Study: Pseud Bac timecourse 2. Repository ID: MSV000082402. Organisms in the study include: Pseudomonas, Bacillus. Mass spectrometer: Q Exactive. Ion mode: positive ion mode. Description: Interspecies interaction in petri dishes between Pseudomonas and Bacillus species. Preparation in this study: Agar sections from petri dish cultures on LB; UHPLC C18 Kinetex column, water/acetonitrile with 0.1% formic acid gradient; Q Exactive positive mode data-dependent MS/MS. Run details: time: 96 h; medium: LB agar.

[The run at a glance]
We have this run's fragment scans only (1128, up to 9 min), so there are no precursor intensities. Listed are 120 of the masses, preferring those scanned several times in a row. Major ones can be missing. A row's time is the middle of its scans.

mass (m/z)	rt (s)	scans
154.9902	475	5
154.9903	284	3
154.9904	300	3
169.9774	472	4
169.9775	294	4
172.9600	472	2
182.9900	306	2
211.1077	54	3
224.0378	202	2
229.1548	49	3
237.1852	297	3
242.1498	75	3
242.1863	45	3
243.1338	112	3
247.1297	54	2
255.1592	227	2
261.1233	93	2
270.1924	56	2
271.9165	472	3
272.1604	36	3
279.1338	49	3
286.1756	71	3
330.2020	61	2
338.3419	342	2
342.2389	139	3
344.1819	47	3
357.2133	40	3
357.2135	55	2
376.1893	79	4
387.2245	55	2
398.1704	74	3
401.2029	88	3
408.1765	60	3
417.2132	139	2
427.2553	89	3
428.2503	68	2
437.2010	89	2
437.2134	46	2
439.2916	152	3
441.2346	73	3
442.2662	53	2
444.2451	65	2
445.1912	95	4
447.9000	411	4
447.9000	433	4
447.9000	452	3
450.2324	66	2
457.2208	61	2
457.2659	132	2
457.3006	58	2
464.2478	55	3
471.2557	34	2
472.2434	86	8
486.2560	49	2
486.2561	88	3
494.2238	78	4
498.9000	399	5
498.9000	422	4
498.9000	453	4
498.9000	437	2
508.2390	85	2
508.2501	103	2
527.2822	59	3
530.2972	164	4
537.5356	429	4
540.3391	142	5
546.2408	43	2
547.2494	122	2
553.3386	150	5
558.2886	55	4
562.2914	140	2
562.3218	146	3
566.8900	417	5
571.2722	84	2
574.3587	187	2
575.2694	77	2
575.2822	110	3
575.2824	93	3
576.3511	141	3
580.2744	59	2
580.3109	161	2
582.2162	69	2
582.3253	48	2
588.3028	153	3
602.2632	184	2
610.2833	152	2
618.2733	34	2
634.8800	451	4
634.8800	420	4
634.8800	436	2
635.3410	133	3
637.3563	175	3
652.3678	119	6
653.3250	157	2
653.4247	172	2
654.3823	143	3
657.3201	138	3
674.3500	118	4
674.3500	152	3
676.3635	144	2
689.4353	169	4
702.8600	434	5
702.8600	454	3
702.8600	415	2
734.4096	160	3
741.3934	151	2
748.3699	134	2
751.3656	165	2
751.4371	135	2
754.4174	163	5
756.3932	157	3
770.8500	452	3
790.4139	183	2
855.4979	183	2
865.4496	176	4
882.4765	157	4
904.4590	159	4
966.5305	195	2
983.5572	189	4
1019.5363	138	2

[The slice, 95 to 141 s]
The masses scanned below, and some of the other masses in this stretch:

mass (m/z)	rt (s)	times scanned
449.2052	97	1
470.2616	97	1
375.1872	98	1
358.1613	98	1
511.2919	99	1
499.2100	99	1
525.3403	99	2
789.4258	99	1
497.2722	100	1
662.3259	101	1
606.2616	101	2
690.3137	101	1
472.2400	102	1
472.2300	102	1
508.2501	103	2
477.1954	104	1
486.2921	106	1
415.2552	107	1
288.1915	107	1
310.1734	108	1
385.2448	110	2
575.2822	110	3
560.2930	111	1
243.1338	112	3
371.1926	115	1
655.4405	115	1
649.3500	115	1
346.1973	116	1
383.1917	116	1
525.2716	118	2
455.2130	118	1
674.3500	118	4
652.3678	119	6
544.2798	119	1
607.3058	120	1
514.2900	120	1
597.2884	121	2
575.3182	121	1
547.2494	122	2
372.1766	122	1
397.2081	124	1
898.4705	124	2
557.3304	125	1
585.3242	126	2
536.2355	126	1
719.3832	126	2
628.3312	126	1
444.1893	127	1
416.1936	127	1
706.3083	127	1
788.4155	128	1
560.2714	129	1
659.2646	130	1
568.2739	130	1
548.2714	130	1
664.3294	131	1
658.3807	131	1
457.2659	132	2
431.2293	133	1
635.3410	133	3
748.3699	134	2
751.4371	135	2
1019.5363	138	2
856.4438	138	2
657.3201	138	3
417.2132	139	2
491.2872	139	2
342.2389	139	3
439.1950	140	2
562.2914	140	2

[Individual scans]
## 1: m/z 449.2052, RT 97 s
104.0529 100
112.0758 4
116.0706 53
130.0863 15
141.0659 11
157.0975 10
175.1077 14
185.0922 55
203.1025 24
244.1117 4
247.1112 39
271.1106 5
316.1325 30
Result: Tentatively CSCCC(NC(=O)C(NC(=O)C(N)C(C)O)C(C)O)C(=O)N1CCCC1C(=O)O or a related isomer (C18H32N4O7S, [M+H]+). Estimated probability 0.55. Class: Carboxylic acids and derivatives.
Peak assignments: m/z 104.0529 C4H10NS+ | m/z 116.0706 C5H10NO2+ | m/z 130.0863 C6H12NO2+ | m/z 141.0659 C6H9N2O2+ | m/z 157.0975 C7H13N2O2+ | m/z 175.1077 C7H15N2O3+ | m/z 185.0922 C8H13N2O3+ | m/z 203.1025 C8H15N2O4+ | m/z 247.1112 C10H19N2O3S+ | m/z 271.1106 C12H19N2O3S+ | m/z 316.1325 C13H22N3O4S+

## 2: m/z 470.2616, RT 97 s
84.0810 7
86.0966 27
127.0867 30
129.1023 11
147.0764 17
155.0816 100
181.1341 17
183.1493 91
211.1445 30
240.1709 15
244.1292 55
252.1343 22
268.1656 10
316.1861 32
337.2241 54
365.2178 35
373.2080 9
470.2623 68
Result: Likely formula C21H35N5O7 ([M+H]+, ion C21H36N5O7+). Estimated probability 0.84. Class: Polypeptides.
Peak assignments: m/z 84.0810 C5H10N+ | m/z 86.0966 C5H12N+ | m/z 127.0867 C6H11N2O+ | m/z 129.1023 C6H13N2O+ | m/z 147.0764 C5H11N2O3+ | m/z 155.0816 C7H11N2O2+ | m/z 181.1341 C10H17N2O+ | m/z 183.1493 C10H19N2O+ | m/z 211.1445 C11H19N2O2+ | m/z 240.1709 C12H22N3O2+ | m/z 244.1292 C10H18N3O4+ | m/z 252.1343 C12H18N3O3+ | m/z 268.1656 C13H22N3O3+ | m/z 316.1861 C14H26N3O5+ | m/z 337.2241 C17H29N4O3+ | m/z 365.2178 C18H29N4O4+ | m/z 373.2080 C16H29N4O6+ (C5H7NO lost) | m/z 470.2623 C21H36N5O7+ precursor
Ranked candidates for C21H35N5O7 [M+H]+: CCC(C)C(NC(=O)C1CCCN1C(=O)CNC(=O)C1CCCN1)C(=O)NC(CO)C(=O)O (in silico) (0.08) | CCC(C)C(NC(=O)C1CCCN1C(=O)C1CCCN1C(=O)CN)C(=O)NC(CO)C(=O)O (in silico) (0.03) | other (0.89)

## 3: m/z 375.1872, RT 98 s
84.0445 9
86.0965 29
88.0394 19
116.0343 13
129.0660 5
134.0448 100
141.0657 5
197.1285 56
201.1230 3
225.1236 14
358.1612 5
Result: Likely formula C15H23N3O7 ([M+NH4]+, ion C15H27N4O7+). Estimated probability 0.89.
Peak assignments: m/z 84.0445 C4H6NO+ | m/z 86.0965 C5H12N+ | m/z 88.0394 C3H6NO2+ | m/z 116.0343 C4H6NO3+ | m/z 129.0660 C5H9N2O2+ | m/z 134.0448 C4H8NO4+ | m/z 141.0657 C6H9N2O2+ | m/z 197.1285 C10H17N2O2+ | m/z 225.1236 C11H17N2O3+ | m/z 358.1612 C15H24N3O7+ (NH3 lost)
Ranked candidates: CC(C)CC(NC(=O)C1CCC(=O)N1)C(=O)NC(CC(=O)O)C(=O)O as [M+NH4]+ (in silico) (0.12) | Gln-Leu-Asp, CC(C)CC(NC(=O)C(N)CCC(N)=O)C(=O)NC(CC(=O)O)C(=O)O as [M+H]+ (0.03) | other (0.85)

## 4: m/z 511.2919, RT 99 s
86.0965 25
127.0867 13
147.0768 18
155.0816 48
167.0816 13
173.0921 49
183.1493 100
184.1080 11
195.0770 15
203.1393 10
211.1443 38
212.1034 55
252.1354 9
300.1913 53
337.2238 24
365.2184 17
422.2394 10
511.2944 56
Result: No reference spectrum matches. Formula candidates: C28H39N4O5+ 0.22. Fragments with one fitting formula: 173.0921 C7H13N2O3+, 167.0816 C8H11N2O2+, 155.0816 C7H11N2O2+, 147.0768 C5H11N2O3+, 127.0867 C6H11N2O+, 86.0965 C5H12N+.

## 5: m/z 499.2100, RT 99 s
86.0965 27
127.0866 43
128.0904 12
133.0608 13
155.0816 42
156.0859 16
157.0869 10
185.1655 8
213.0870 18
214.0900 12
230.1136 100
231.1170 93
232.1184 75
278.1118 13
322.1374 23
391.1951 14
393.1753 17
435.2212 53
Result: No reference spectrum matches. Formula: undetermined. Fragments with one fitting formula: 155.0816 C7H11N2O2+, 127.0866 C6H11N2O+, 86.0965 C5H12N+.

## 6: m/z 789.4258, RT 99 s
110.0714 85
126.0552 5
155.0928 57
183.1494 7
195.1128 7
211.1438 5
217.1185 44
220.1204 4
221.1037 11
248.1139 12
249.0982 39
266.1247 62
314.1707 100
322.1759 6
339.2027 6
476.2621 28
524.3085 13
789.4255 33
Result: Tentative composition C36H57N10O10+. Estimated probability 0.68.
Peak assignments: m/z 110.0714 C5H8N3+ | m/z 126.0552 C6H8NO2+ | m/z 155.0928 C6H11N4O+ | m/z 183.1494 C10H19N2O+ | m/z 195.1128 C10H15N2O2+ | m/z 211.1438 C11H19N2O2+ | m/z 217.1185 C9H17N2O4+ | m/z 221.1037 C10H13N4O2+ | m/z 249.0982 C11H13N4O3+ | m/z 266.1247 C11H16N5O3+ | m/z 314.1707 C14H24N3O5+ | m/z 322.1759 C16H24N3O4+ | m/z 789.4255 C36H57N10O10+ precursor
Ranked candidates for C36H56N10O10 [M+H]+: CC(C)CC(NC(=O)C1CCCN1C(=O)C(CCC(N)=O)NC(=O)C(N)Cc1cnc[nH]1)C(=O)N1CCCC1C(=O)N1CCCC1C(=O)NC(C(=O)O)C(C)O (in silico) (0.08) | CCC(C)C(NC(=O)C1CCCN1C(=O)C(CCC(N)=O)NC(=O)C(N)Cc1cnc[nH]1)C(=O)N1CCCC1C(=O)N1CCCC1C(=O)NC(C(=O)O)C(C)O (in silico) (0.03) | other (0.89)

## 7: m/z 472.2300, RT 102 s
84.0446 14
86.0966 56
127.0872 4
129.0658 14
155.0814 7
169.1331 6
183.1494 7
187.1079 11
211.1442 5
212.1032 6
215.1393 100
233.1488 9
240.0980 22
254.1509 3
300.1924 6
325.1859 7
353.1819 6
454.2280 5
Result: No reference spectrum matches. Formula: undetermined. Fragments with one fitting formula: 155.0814 C7H11N2O2+, 129.0658 C5H9N2O2+, 86.0966 C5H12N+, 84.0446 C4H6NO+.

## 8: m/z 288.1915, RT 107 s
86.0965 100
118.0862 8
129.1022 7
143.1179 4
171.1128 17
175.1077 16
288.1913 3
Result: Tentatively Ile-Gly-Val, CCC(C)C(N)C(=O)NCC(=O)NC(C(=O)O)C(C)C or a related isomer (C13H25N3O4, [M+H]+). Estimated probability 0.57.
Peak assignments: m/z 86.0965 C5H12N+ | m/z 118.0862 C5H12NO2+ | m/z 129.1022 C6H13N2O+ | m/z 143.1179 C7H15N2O+ | m/z 171.1128 C8H15N2O2+ | m/z 175.1077 C7H15N2O3+ | m/z 288.1913 C13H26N3O4+ precursor

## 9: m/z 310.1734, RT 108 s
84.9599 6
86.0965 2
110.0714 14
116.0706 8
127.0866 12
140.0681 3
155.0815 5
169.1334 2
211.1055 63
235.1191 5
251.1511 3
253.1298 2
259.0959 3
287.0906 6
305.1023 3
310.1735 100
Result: Appears at about the same time as scan 8, and the two masses fit one molecule, C13H25N3O4, as [M+H]+ there and [M+Na]+ here. Tentatively Ile-Gly-Val, CCC(C)C(N)C(=O)NCC(=O)NC(C(=O)O)C(C)C or a related isomer (C13H25N3O4, [M+Na]+). This ion alone may not settle the call. Estimated probability 0.52.
Peak assignments: m/z 110.0714 C5H8N3+ | m/z 116.0706 C5H10NO2+ | m/z 127.0866 C6H11N2O+ | m/z 140.0681 C5H11NNaO2+ | m/z 155.0815 C7H11N2O2+ | m/z 211.1055 C8H16N2NaO3+ (C5H9NO lost) | m/z 310.1735 C13H25N3NaO4+ precursor

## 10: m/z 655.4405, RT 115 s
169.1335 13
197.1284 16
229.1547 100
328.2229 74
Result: Ion formula C32H59N6O8+; adduct and structure open. Estimated probability 0.99.
Peak assignments: m/z 169.1335 C9H17N2O+ | m/z 197.1284 C10H17N2O2+ | m/z 229.1547 C11H21N2O3+ | m/z 328.2229 C16H30N3O4+

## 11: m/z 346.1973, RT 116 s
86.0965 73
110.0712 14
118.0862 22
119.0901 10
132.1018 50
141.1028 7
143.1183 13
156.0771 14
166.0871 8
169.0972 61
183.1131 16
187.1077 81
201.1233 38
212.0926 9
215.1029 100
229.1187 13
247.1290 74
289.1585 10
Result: Likely formula C15H27N3O6 ([M+H]+, ion C15H28N3O6+). Estimated probability 0.97.
Peak assignments: m/z 86.0965 C5H12N+ | m/z 110.0712 C5H8N3+ | m/z 118.0862 C5H12NO2+ | m/z 132.1018 C6H14NO2+ | m/z 141.1028 C7H13N2O+ | m/z 143.1183 C7H15N2O+ | m/z 156.0771 C6H10N3O2+ | m/z 166.0871 C9H12NO2+ | m/z 169.0972 C8H13N2O2+ | m/z 183.1131 C9H15N2O2+ | m/z 187.1077 C8H15N2O3+ | m/z 201.1233 C9H17N2O3+ | m/z 212.0926 C10H14NO4+ | m/z 215.1029 C9H15N2O4+ | m/z 229.1187 C10H17N2O4+ | m/z 247.1290 C10H19N2O5+ (C5H9NO lost)
Ranked candidates for C15H27N3O6 [M+H]+: Val-Asp-Ile, CCC(C)C(NC(=O)C(CC(=O)O)NC(=O)C(N)C(C)C)C(=O)O (0.06) | Asp-Val-Ile, CCC(C)C(NC(=O)C(NC(=O)C(N)CC(=O)O)C(C)C)C(=O)O (0.04) | Leu-Asp-Val, CC(C)CC(N)C(=O)NC(CC(=O)O)C(=O)NC(C(=O)O)C(C)C (0.04) | Val-Asp-Leu, CC(C)CC(NC(=O)C(CC(=O)O)NC(=O)C(N)C(C)C)C(=O)O (0.03) | Asp-Val-Leu, CC(C)CC(NC(=O)C(NC(=O)C(N)CC(=O)O)C(C)C)C(=O)O (0.03) | other (0.80)

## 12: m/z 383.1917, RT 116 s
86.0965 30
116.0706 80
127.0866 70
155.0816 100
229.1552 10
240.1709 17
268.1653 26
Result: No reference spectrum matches. Formula candidates: C17H27N4O6+ 0.12. Fragments with one fitting formula: 155.0816 C7H11N2O2+, 127.0866 C6H11N2O+, 116.0706 C5H10NO2+, 86.0965 C5H12N+.

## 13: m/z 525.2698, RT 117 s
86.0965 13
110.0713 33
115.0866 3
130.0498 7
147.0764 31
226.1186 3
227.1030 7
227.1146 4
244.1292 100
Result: Ion formula C23H37N6O8+; adduct and structure open. Estimated probability 0.93. Class: Polypeptides.
Peak assignments: m/z 86.0965 C5H12N+ | m/z 110.0713 C5H8N3+ | m/z 130.0498 C5H8NO3+ | m/z 147.0764 C5H11N2O3+ | m/z 227.1030 C10H15N2O4+ | m/z 244.1292 C10H18N3O4+

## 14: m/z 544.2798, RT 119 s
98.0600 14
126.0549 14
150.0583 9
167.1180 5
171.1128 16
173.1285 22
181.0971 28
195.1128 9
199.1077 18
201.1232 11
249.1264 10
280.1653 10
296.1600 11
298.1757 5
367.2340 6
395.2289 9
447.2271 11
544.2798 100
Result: Likely formula C24H41N5O7S ([M+H]+, ion C24H42N5O7S+). Estimated probability 0.99.
Peak assignments: m/z 98.0600 C5H8NO+ | m/z 126.0549 C6H8NO2+ | m/z 150.0583 C5H12NO2S+ | m/z 167.1180 C9H15N2O+ | m/z 171.1128 C8H15N2O2+ | m/z 173.1285 C8H17N2O2+ | m/z 181.0971 C9H13N2O2+ | m/z 195.1128 C10H15N2O2+ | m/z 199.1077 C9H15N2O3+ | m/z 201.1232 C9H17N2O3+ | m/z 280.1653 C14H22N3O3+ | m/z 296.1600 C14H22N3O4+ | m/z 298.1757 C14H24N3O4+ | m/z 367.2340 C18H31N4O4+ | m/z 395.2289 C19H31N4O5+ | m/z 447.2271 C19H35N4O6S+ (C5H7NO lost) | m/z 544.2798 C24H42N5O7S+ precursor
Ranked candidates for C24H41N5O7S [M+H]+: CSCCC(NC(=O)C(NC(=O)C(NC(=O)C1CCCN1C(=O)C1CCCN1)C(C)O)C(C)C)C(=O)O (in silico) (0.22) | other (0.78)

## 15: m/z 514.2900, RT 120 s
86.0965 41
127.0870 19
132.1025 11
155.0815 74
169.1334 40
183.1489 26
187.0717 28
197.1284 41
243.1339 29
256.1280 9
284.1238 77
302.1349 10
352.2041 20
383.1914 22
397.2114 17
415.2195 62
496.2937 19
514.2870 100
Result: Likely formula C23H39N5O8 ([M+H]+, ion C23H40N5O8+). Estimated probability 0.92.
Peak assignments: m/z 86.0965 C5H12N+ | m/z 127.0870 C6H11N2O+ | m/z 132.1025 C6H14NO2+ | m/z 155.0815 C7H11N2O2+ | m/z 169.1334 C9H17N2O+ | m/z 183.1489 C10H19N2O+ | m/z 187.0717 C7H11N2O4+ | m/z 197.1284 C10H17N2O2+ | m/z 243.1339 C11H19N2O4+ | m/z 284.1238 C12H18N3O5+ | m/z 302.1349 C12H20N3O6+ | m/z 383.1914 C17H27N4O6+ | m/z 397.2114 C21H27N5O3+• | m/z 415.2195 C18H31N4O7+ (C5H9NO lost) | m/z 514.2870 C23H40N5O8+ precursor

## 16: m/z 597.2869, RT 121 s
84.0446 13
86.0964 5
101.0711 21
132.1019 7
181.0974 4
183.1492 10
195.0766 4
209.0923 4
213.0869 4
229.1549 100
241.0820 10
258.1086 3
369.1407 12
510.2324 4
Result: Likely formula C26H40N6O10 ([M+H]+, ion C26H41N6O10+). Estimated probability 0.96.
Peak assignments: m/z 84.0446 C4H6NO+ | m/z 86.0964 C5H12N+ | m/z 101.0711 C4H9N2O+ | m/z 132.1019 C6H14NO2+ | m/z 183.1492 C10H19N2O+ | m/z 195.0766 C9H11N2O3+ | m/z 229.1549 C11H21N2O3+ | m/z 241.0820 C10H13N2O5+ | m/z 369.1407 C15H21N4O7+
Ranked candidates for C26H40N6O10 [M+H]+: CCC(C)C(NC(=O)C1CCCN1C(=O)C(CCC(N)=O)NC(=O)C(CCC(=O)O)NC(=O)C1CCC(=O)N1)C(=O)O (in silico) (0.11) | CC(C)CC(NC(=O)C1CCCN1C(=O)C(CCC(N)=O)NC(=O)C(CCC(=O)O)NC(=O)C1CCC(=O)N1)C(=O)O (in silico) (0.03) | other (0.86)

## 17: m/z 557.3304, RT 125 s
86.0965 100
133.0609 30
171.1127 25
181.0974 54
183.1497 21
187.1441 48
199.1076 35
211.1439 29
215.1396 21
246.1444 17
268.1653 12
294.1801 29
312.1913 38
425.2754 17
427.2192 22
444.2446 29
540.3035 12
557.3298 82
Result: Likely formula C25H44N6O8 ([M+H]+, ion C25H45N6O8+). Estimated probability 1.00. Class: Polypeptides.
Peak assignments: m/z 86.0965 C5H12N+ | m/z 133.0609 C4H9N2O3+ | m/z 171.1127 C8H15N2O2+ | m/z 181.0974 C9H13N2O2+ | m/z 183.1497 C10H19N2O+ | m/z 187.1441 C9H19N2O2+ | m/z 199.1076 C9H15N2O3+ | m/z 211.1439 C11H19N2O2+ | m/z 215.1396 C10H19N2O3+ | m/z 246.1444 C10H20N3O4+ | m/z 268.1653 C13H22N3O3+ | m/z 312.1913 C15H26N3O4+ | m/z 425.2754 C21H37N4O5+ | m/z 427.2192 C19H31N4O7+ | m/z 444.2446 C19H34N5O7+ | m/z 540.3035 C25H42N5O8+ (NH3 lost) | m/z 557.3298 C25H45N6O8+ precursor

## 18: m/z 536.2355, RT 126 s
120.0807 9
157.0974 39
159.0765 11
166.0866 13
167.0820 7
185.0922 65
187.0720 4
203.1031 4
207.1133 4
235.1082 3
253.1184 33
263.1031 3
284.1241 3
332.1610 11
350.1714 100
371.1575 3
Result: Likely formula C24H33N5O9 ([M+H]+, ion C24H34N5O9+). Estimated probability 0.98.
Peak assignments: m/z 120.0807 C8H10N+ | m/z 157.0974 C7H13N2O2+ | m/z 159.0765 C6H11N2O3+ | m/z 166.0866 C9H12NO2+ | m/z 167.0820 C8H11N2O2+ | m/z 185.0922 C8H13N2O3+ | m/z 207.1133 C11H15N2O2+ | m/z 253.1184 C12H17N2O4+ | m/z 332.1610 C17H22N3O4+ | m/z 350.1714 C17H24N3O5+
Ranked candidates for C24H33N5O9 [M+H]+: CC(NC(=O)C(N)CC(=O)O)C(=O)N1CCCC1C(=O)NC(CO)C(=O)NC(Cc1ccccc1)C(=O)O (in silico) (0.12) | CC(N)C(=O)NC(CC(=O)O)C(=O)N1CCCC1C(=O)NC(CO)C(=O)NC(Cc1ccccc1)C(=O)O (in silico) (0.06) | other (0.82)

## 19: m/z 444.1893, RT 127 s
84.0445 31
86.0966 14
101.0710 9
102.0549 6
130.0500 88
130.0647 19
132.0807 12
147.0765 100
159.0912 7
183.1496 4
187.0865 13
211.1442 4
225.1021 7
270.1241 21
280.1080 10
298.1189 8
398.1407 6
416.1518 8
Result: Likely formula C21H25N5O6 ([M+H]+, ion C21H26N5O6+). Estimated probability 0.99. Class: Carboxylic acids and derivatives.
Peak assignments: m/z 84.0445 C4H6NO+ | m/z 86.0966 C5H12N+ | m/z 101.0710 C4H9N2O+ | m/z 102.0549 C4H8NO2+ | m/z 130.0500 C5H8NO3+ | m/z 130.0647 C9H8N+ | m/z 132.0807 C9H10N+ | m/z 147.0765 C5H11N2O3+ | m/z 159.0912 C10H11N2+ | m/z 183.1496 C10H19N2O+ | m/z 187.0865 C11H11N2O+ | m/z 225.1021 C14H13N2O+ | m/z 270.1241 C15H16N3O2+ | m/z 280.1080 C16H14N3O2+ | m/z 298.1189 C16H16N3O3+
Ranked candidates for C21H25N5O6 [M+H]+: NC(=O)CCC(NC(=O)C(Cc1c[nH]c2ccccc12)NC(=O)C1CCC(=O)N1)C(=O)O (in silico) (0.19) | other (0.81)

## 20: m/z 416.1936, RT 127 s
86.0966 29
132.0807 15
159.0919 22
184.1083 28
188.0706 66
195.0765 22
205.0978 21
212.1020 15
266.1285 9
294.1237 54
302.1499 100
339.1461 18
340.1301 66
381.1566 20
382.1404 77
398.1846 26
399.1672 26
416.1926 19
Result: Likely NC(=O)CC(N)C(=O)N1CCCC1C(=O)NC(Cc1c[nH]c2ccccc12)C(=O)O or a close isomer (C20H25N5O5, [M+H]+). Estimated probability 0.75.
Peak assignments: m/z 86.0966 C5H12N+ | m/z 132.0807 C9H10N+ | m/z 159.0919 C10H11N2+ | m/z 184.1083 C8H14N3O2+ | m/z 188.0706 C11H10NO2+ | m/z 195.0765 C9H11N2O3+ | m/z 205.0978 C11H13N2O2+ | m/z 266.1285 C16H16N3O+ | m/z 294.1237 C17H16N3O2+ | m/z 302.1499 C16H20N3O3+ | m/z 339.1461 C18H19N4O3+ (C2H7NO2 lost) | m/z 340.1301 C18H18N3O4+ (C2H8N2O lost) | m/z 381.1566 C20H21N4O4+ (H2O + NH3 lost) | m/z 399.1672 C20H23N4O5+ (NH3 lost) | m/z 416.1926 C20H26N5O5+ precursor

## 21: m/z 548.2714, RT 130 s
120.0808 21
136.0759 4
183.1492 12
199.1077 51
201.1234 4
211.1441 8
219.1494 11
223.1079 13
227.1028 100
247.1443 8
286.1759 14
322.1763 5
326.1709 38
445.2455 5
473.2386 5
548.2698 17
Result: Likely formula C26H37N5O8 ([M+H]+, ion C26H38N5O8+). Estimated probability 0.76.
Peak assignments: m/z 120.0808 C8H10N+ | m/z 136.0759 C8H10NO+ | m/z 183.1492 C10H19N2O+ | m/z 199.1077 C9H15N2O3+ | m/z 201.1234 C9H17N2O3+ | m/z 211.1441 C11H19N2O2+ | m/z 219.1494 C13H19N2O+ | m/z 223.1079 C11H15N2O3+ | m/z 227.1028 C10H15N2O4+ | m/z 247.1443 C14H19N2O2+ | m/z 286.1759 C13H24N3O4+ | m/z 322.1763 C16H24N3O4+ | m/z 326.1709 C15H24N3O5+ | m/z 445.2455 C23H33N4O5+ | m/z 473.2386 C24H33N4O6+ (C2H5NO2 lost) | m/z 548.2698 C26H38N5O8+ precursor

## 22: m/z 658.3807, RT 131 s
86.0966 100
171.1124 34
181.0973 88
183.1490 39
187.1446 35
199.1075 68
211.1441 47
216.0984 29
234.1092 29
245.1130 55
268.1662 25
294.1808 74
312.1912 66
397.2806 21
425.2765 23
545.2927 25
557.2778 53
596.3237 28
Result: Likely formula C29H51N7O10 ([M+H]+, ion C29H52N7O10+). Estimated probability 0.96.
Peak assignments: m/z 86.0966 C5H12N+ | m/z 171.1124 C8H15N2O2+ | m/z 181.0973 C9H13N2O2+ | m/z 183.1490 C10H19N2O+ | m/z 187.1446 C9H19N2O2+ | m/z 199.1075 C9H15N2O3+ | m/z 211.1441 C11H19N2O2+ | m/z 245.1130 C10H17N2O5+ | m/z 268.1662 C13H22N3O3+ | m/z 294.1808 C15H24N3O3+ | m/z 312.1912 C15H26N3O4+ | m/z 425.2765 C21H37N4O5+ | m/z 545.2927 C23H41N6O9+

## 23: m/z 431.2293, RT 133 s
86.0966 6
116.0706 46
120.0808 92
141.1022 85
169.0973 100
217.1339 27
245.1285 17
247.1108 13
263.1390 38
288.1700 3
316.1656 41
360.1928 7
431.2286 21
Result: Likely formula C22H30N4O5 ([M+H]+, ion C22H31N4O5+). Estimated probability 0.99. Class: Polypeptides.
Peak assignments: m/z 86.0966 C5H12N+ | m/z 116.0706 C5H10NO2+ | m/z 120.0808 C8H10N+ | m/z 141.1022 C7H13N2O+ | m/z 169.0973 C8H13N2O2+ | m/z 217.1339 C13H17N2O+ | m/z 245.1285 C14H17N2O2+ | m/z 263.1390 C14H19N2O3+ | m/z 316.1656 C17H22N3O3+ | m/z 360.1928 C19H26N3O4+ (C3H5NO lost) | m/z 431.2286 C22H31N4O5+ precursor
Ranked candidates for C22H30N4O5 [M+H]+: CC(N)C(=O)N1CCCC1C(=O)NC(Cc1ccccc1)C(=O)N1CCCC1C(=O)O (in silico) (0.22) | other (0.78)

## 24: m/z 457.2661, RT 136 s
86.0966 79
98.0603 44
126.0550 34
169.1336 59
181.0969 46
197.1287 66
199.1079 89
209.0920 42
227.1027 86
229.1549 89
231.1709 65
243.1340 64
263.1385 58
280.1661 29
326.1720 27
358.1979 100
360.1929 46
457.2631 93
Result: Likely formula C21H36N4O7 ([M+H]+, ion C21H37N4O7+). Estimated probability 0.93.
Peak assignments: m/z 86.0966 C5H12N+ | m/z 98.0603 C5H8NO+ | m/z 126.0550 C6H8NO2+ | m/z 169.1336 C9H17N2O+ | m/z 181.0969 C9H13N2O2+ | m/z 197.1287 C10H17N2O2+ | m/z 199.1079 C9H15N2O3+ | m/z 209.0920 C10H13N2O3+ | m/z 227.1027 C10H15N2O4+ | m/z 229.1549 C11H21N2O3+ | m/z 231.1709 C11H23N2O3+ | m/z 243.1340 C11H19N2O4+ | m/z 263.1385 C14H19N2O3+ | m/z 280.1661 C14H22N3O3+ | m/z 326.1720 C15H24N3O5+ | m/z 358.1979 C16H28N3O6+ (C5H9NO lost) | m/z 360.1929 C19H26N3O4+ | m/z 457.2631 C21H37N4O7+ precursor

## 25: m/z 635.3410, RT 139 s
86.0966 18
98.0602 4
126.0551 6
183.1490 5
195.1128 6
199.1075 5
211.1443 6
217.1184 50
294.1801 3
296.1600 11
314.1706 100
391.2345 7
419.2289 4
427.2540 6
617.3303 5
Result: Likely formula C30H46N6O9 ([M+H]+, ion C30H47N6O9+). Estimated probability 0.94. Class: Polypeptides.
Peak assignments: m/z 86.0966 C5H12N+ | m/z 126.0551 C6H8NO2+ | m/z 183.1490 C10H19N2O+ | m/z 195.1128 C10H15N2O2+ | m/z 199.1075 C9H15N2O3+ | m/z 211.1443 C11H19N2O2+ | m/z 217.1184 C9H17N2O4+ | m/z 296.1600 C14H22N3O4+ | m/z 314.1706 C14H24N3O5+ | m/z 391.2345 C20H31N4O4+ | m/z 427.2540 C20H35N4O6+ | m/z 617.3303 C30H45N6O8+ (H2O lost)
Ranked candidates for C30H46N6O9 [M+H]+: CC(C)CC(NC(=O)C1CCCN1C(=O)C1CCC(=O)N1)C(=O)N1CCCC1C(=O)N1CCCC1C(=O)NC(C(=O)O)C(C)O (in silico) (0.13) | CCC(C)C(NC(=O)C1CCCN1C(=O)C1CCC(=O)N1)C(=O)N1CCCC1C(=O)N1CCCC1C(=O)NC(C(=O)O)C(C)O (in silico) (0.03) | other (0.84)

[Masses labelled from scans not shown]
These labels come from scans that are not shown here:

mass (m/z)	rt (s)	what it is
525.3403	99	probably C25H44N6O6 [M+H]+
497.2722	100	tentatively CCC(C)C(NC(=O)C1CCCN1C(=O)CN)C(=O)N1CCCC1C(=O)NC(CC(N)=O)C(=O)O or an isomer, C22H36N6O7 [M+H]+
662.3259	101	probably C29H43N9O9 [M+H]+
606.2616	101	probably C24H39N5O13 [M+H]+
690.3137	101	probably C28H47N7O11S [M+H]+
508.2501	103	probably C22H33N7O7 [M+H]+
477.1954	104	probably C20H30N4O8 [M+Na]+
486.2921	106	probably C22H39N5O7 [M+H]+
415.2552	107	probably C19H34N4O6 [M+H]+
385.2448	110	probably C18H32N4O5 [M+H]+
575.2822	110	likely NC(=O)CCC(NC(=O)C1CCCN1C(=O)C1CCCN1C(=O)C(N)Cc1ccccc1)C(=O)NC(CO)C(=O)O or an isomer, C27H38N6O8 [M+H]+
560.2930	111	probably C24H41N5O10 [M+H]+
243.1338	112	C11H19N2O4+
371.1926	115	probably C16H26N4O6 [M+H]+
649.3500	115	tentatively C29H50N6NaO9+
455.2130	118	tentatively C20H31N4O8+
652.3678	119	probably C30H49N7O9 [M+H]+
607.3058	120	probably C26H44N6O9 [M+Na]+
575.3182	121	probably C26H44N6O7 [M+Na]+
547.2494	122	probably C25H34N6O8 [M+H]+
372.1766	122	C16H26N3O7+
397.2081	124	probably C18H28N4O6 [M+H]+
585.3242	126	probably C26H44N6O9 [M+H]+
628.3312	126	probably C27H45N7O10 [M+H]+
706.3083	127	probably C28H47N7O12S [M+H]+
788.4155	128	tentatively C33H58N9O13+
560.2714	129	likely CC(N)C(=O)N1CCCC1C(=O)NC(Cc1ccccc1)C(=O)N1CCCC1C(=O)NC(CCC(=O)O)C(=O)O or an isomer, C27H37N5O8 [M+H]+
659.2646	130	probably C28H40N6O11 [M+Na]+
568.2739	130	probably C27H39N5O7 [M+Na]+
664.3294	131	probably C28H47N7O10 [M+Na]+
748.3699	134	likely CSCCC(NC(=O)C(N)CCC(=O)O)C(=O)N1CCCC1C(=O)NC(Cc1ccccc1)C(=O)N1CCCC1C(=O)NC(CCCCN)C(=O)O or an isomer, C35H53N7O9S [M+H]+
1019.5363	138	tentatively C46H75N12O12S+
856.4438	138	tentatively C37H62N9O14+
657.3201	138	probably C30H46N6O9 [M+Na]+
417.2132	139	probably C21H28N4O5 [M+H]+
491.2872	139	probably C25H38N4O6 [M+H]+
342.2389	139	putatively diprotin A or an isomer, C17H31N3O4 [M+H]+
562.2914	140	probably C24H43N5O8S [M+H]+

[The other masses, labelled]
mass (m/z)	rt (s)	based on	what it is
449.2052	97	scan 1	tentatively CSCCC(NC(=O)C(NC(=O)C(N)C(C)O)C(C)O)C(=O)N1CCCC1C(=O)O or an isomer, C18H32N4O7S [M+H]+
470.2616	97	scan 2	probably C21H35N5O7 [M+H]+
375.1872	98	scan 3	probably C15H23N3O7 [M+NH4]+
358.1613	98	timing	probably [M+H]+ of the molecule that gives 375.1872 (C15H23N3O7)
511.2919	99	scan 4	unknown
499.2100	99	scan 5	unknown
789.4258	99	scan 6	tentatively C36H57N10O10+
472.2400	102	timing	probably [M+NH4]+ of the molecule that gives 477.1954 (C20H30N4O8)
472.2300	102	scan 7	unknown
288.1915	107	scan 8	tentatively Ile-Gly-Val or an isomer, C13H25N3O4 [M+H]+
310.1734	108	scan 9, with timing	probably [M+Na]+ of the molecule that gives 288.1915 (tentatively Ile-Gly-Val or an isomer)
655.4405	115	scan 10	C32H59N6O8+
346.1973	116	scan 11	probably C15H27N3O6 [M+H]+
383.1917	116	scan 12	unknown
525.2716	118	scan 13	C23H37N6O8+
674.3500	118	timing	probably [M+Na]+ of the molecule that gives 652.3678 (C30H49N7O9)
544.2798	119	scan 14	probably C24H41N5O7S [M+H]+
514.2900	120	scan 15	probably C23H39N5O8 [M+H]+
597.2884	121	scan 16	probably C26H40N6O10 [M+H]+
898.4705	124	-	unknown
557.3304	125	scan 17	probably C25H44N6O8 [M+H]+
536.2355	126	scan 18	probably C24H33N5O9 [M+H]+
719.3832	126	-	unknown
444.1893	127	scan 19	probably C21H25N5O6 [M+H]+
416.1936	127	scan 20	likely NC(=O)CC(N)C(=O)N1CCCC1C(=O)NC(Cc1c[nH]c2ccccc12)C(=O)O or an isomer, C20H25N5O5 [M+H]+
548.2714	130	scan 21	probably C26H37N5O8 [M+H]+
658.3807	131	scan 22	probably C29H51N7O10 [M+H]+
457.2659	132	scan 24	probably C21H36N4O7 [M+H]+
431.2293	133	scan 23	probably C22H30N4O5 [M+H]+
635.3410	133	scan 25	probably C30H46N6O9 [M+H]+
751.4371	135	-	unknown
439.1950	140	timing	probably [M+Na]+ of the molecule that gives 417.2132 (C21H28N4O5)

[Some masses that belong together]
- At 98 s, 2 masses probably come from one molecule, C15H23N3O7: 375.1872 [M+NH4]+ and 358.1613 [M+H]+.
- At 104 s, 2 masses probably come from one molecule, C20H30N4O8: 477.1954 [M+Na]+ and 472.2400 [M+NH4]+.
- At 107 s, 2 masses probably come from one molecule, tentatively Ile-Gly-Val or an isomer (C13H25N3O4): 288.1915 [M+H]+ and 310.1734 [M+Na]+.
- At 119 s, 2 masses probably come from one molecule, C30H49N7O9: 652.3678 [M+H]+ and 674.3500 [M+Na]+.
- At 139 s, 2 masses probably come from one molecule, C21H28N4O5: 417.2132 [M+H]+ and 439.1950 [M+Na]+.